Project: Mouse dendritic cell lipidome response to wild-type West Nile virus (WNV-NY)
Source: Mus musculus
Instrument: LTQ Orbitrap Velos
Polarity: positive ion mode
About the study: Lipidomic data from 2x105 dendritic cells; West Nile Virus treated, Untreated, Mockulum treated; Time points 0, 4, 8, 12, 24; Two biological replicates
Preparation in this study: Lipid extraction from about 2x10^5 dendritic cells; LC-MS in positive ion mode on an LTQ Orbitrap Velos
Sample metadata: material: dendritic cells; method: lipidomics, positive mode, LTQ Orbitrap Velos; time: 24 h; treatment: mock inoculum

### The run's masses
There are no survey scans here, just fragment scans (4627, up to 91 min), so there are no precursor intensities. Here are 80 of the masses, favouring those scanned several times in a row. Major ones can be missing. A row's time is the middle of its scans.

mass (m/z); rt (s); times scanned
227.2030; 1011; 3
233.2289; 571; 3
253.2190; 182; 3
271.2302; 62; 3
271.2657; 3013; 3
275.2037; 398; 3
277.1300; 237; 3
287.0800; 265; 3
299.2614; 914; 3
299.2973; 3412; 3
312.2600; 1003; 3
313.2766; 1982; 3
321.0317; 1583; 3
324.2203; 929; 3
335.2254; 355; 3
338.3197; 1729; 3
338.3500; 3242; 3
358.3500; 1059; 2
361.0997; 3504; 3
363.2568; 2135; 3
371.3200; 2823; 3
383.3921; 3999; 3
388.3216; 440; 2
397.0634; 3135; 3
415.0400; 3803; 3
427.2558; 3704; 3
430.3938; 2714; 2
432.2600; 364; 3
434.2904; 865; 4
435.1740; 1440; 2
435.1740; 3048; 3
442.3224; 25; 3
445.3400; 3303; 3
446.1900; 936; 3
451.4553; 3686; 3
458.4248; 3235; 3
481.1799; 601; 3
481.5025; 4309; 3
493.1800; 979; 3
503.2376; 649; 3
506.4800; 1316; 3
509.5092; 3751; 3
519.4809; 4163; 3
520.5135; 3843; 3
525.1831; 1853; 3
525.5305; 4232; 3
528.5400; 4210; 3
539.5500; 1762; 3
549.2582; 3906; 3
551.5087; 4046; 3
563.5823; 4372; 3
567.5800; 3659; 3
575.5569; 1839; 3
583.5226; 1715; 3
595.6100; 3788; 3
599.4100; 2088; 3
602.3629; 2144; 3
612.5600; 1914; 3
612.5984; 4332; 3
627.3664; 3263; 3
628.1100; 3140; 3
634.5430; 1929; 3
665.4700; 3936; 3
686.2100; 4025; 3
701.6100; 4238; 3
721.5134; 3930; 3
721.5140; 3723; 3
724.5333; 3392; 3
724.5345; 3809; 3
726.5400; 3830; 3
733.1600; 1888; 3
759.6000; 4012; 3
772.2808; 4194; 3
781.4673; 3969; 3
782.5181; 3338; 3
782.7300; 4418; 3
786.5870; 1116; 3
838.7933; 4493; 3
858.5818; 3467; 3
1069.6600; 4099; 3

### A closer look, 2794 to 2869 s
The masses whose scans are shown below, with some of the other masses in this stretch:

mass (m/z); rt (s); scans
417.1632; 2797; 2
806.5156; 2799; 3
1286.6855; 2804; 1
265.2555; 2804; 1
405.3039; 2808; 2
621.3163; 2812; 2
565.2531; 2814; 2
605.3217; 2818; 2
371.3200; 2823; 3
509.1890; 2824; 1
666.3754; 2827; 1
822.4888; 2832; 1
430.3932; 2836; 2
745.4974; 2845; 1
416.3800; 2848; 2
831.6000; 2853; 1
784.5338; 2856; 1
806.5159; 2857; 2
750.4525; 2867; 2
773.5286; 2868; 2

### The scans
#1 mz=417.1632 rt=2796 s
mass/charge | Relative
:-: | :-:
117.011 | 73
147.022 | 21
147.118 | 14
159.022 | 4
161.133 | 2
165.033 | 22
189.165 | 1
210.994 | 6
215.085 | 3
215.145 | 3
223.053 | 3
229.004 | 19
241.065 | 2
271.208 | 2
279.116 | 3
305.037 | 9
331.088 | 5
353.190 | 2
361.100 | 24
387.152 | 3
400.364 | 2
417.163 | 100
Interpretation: Mass differences fit C4H8 to 361.100. Assigned product ions: 361.100 C15H23O6P2+, 147.022 C5H8O3P+. [M+H]+ of C19H30O6P2; a weak lead is CC(C)(C)c1ccc(OP2OCC3(COP(O)OC3)CO2)c(C(C)(C)C)c1 or something close to it.
Candidates for C19H30O6P2 [M+H]+, with the chance of each: 0.35 CC(C)(C)c1ccc(OP2OCC3(COP(O)OC3)CO2)c(C(C)(C)C)c1; 0.03 CC(C)(C)c1cccc(C(C)(C)C)c1OP1OCC2(COP(O)OC2)CO1 (in silico); 0.62 not listed

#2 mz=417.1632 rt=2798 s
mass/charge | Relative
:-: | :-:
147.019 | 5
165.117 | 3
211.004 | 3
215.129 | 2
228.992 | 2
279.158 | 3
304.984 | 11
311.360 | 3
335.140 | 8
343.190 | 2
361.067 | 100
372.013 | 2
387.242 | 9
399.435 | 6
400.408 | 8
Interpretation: Composition C19H31O6P2+; not identified further. This scan alone may not settle the call. Much of the strong signal is not assigned to this ion.

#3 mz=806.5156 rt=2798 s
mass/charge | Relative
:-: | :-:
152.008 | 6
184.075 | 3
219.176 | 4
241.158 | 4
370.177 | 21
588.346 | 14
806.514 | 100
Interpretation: [M+Na]+ of C48H69N3O6; a weak lead is CC(C)Cc1cc(Cn2c(=O)n(Cc3cc(CC(C)C)c(O)c(C(C)(C)C)c3)c(=O)n(Cc3cc(CC(C)C)c(O)c(C(C)(C)C)c3)c2=O)cc(C(C)(C)C)c1O or something close to it. Class: Benzene and substituted derivatives.

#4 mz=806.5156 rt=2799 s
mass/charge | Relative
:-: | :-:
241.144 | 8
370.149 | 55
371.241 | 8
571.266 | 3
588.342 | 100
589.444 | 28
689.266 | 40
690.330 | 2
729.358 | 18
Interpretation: Tentative composition C48H69N3NaO6+. This scan alone may not settle the call.

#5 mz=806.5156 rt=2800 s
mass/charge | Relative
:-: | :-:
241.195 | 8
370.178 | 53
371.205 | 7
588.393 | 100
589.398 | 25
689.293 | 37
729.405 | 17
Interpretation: Tentative composition C48H69N3NaO6+. This scan alone may not settle the call.

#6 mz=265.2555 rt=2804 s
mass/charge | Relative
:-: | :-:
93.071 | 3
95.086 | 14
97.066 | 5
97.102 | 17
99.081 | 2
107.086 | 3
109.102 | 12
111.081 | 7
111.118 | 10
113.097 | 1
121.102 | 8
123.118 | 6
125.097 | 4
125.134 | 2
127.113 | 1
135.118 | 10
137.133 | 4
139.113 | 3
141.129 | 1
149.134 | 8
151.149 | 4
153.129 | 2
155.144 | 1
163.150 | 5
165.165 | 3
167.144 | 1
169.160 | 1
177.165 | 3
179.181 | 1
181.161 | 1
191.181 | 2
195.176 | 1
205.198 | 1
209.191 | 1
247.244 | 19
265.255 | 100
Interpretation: Mass differences fit H2O to 247.244. Assigned product ions: 247.244 C18H31+, 135.118 C10H15+, 111.118 C8H15+, 109.102 C8H13+, 97.102 C7H13+, 95.086 C7H11+. Composition C18H33O+; not identified further. Class: Fatty Acyls.

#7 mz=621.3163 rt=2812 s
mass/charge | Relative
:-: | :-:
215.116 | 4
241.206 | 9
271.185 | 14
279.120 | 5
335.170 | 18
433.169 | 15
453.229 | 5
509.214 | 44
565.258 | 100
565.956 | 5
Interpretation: Composition C33H51O7P2+; not identified further. This scan alone may not settle the call.

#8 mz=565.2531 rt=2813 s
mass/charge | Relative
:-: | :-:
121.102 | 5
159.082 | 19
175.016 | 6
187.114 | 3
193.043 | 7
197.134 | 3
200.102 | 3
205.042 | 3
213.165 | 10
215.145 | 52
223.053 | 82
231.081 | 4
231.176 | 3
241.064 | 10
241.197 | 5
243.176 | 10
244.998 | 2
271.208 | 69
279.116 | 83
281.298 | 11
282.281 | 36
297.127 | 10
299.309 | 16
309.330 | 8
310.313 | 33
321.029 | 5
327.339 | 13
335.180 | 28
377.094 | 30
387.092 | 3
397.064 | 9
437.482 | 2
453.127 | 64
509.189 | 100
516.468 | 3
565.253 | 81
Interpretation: Mass differences fit C4H8 to 509.189. Assigned product ions: 509.189 C25H35O7P2+, 453.127 C21H27O7P2+, 279.116 C15H20O3P+, 271.208 C19H27O+, 223.053 C11H12O3P+, 215.145 C15H19O+. Tentative composition C29H43O7P2+.

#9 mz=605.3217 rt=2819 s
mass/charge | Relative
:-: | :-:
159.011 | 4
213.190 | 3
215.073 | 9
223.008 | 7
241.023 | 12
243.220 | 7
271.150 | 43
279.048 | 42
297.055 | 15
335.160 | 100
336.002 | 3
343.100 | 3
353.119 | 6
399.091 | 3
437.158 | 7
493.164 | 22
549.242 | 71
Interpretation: Composition C33H51O6P2+; not identified further. This scan alone may not settle the call.

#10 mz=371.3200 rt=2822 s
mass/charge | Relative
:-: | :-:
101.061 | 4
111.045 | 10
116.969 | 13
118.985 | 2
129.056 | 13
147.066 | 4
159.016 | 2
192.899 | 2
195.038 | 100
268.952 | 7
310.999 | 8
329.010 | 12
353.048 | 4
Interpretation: Tentative composition C22H43O4+. This scan alone may not settle the call. Much of the strong signal is not assigned to this ion.

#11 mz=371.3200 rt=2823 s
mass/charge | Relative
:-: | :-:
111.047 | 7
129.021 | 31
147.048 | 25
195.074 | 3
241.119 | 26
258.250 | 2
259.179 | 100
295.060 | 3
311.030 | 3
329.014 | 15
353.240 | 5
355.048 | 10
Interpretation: Tentative composition C22H43O4+. This scan alone may not settle the call. Much of the strong signal is not assigned to this ion.

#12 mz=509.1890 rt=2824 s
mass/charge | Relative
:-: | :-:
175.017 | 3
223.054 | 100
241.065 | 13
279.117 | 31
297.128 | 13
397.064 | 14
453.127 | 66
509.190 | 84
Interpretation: Likely metal adduct ion.

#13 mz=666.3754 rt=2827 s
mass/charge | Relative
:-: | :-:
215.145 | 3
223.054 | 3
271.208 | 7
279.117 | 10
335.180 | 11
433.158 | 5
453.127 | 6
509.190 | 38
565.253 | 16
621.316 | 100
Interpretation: Mass differences fit C2H7N to 621.316. Formula candidates: C35H58NO7P2+, score 0.21.

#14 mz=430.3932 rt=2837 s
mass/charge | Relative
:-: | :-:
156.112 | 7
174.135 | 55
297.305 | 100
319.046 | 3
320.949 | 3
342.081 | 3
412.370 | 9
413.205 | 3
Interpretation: C25H52NO4+; most likely C25H51NO4 as [M+H]+. No structure assigned. Class: Fatty Acyls. This scan alone may not settle the call.
Candidates for C25H51NO4 [M+H]+, with the chance of each: 0.16 CCCCCCCCCCCCCCCC(=O)OC(C)CN(CC(C)O)CC(C)O (in silico); 0.84 not listed

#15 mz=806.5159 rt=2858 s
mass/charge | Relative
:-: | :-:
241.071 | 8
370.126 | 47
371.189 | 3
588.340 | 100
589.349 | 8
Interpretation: Tentative composition C48H69N3NaO6+.

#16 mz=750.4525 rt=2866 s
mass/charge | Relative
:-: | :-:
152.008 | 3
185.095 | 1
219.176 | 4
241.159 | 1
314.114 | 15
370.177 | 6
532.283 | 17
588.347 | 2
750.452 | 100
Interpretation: Fragments: 532.283 C29H39N3NaO5+, 370.177 C18H25N3NaO4+, 314.114 C14H17N3NaO4+, 219.176 C15H23O+. C44H61N3NaO6+; most likely C44H61N3O6 as [M+Na]+. No structure assigned.
Candidates for C44H61N3O6 [M+Na]+, with the chance of each: 0.24 CC(C)(C)c1cc(Cn2c(=O)n(Cc3cc(C(C)(C)C)c(O)c(C(C)(C)C)c3)c(=O)n(Cc3cc(C(C)(C)C)c(O)c(C(C)(C)C)c3)c2=O)ccc1O; 0.03 CCCCc1cc(O)ccc1Cn1c(=O)n(Cc2cc(CCCC)c(O)c(CCCC)c2)c(=O)n(Cc2cc(CCCC)c(O)c(CCCC)c2)c1=O; 0.73 not listed

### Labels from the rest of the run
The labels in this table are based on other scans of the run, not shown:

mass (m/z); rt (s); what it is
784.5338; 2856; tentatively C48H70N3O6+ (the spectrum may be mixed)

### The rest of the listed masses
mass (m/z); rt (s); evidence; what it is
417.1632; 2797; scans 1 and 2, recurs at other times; tentatively CC(C)(C)c1ccc(OP2OCC3(COP(O)OC3)CO2)c(C(C)(C)C)c1 or an isomer, C19H30O6P2 [M+H]+, usually a lab contaminant (perhaps background, or a peak's tail)
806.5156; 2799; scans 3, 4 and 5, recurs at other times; tentatively CC(C)Cc1cc(Cn2c(=O)n(Cc3cc(CC(C)C)c(O)c(C(C)(C)C)c3)c(=O)n(Cc3cc(CC(C)C)c(O)c(C(C)(C)C)c3)c2=O)cc(C(C)(C)C)c1O or an isomer, C48H69N3O6 [M+Na]+, usually a lab contaminant (perhaps background, or a peak's tail)
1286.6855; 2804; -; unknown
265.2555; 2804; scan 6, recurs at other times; C18H33O+ (perhaps background, or a peak's tail)
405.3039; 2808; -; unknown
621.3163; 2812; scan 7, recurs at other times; probably C33H51O7P2+ (perhaps background, or a peak's tail)
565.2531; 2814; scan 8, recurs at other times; tentatively C29H43O7P2+ (perhaps background, or a peak's tail)
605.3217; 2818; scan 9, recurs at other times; probably C33H51O6P2+ (perhaps background, or a peak's tail)
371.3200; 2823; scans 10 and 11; tentatively C22H43O4+ (the spectrum may be mixed)
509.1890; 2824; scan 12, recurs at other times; probably a metal adduct ion (perhaps background, or a peak's tail)
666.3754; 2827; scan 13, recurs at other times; unknown (perhaps background, or a peak's tail)
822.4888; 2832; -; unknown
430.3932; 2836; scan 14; probably C25H51NO4 [M+H]+
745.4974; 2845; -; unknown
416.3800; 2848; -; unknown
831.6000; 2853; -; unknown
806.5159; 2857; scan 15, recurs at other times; tentatively C48H69N3NaO6+ (perhaps background, or a peak's tail)
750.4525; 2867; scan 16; probably C44H61N3O6 [M+Na]+
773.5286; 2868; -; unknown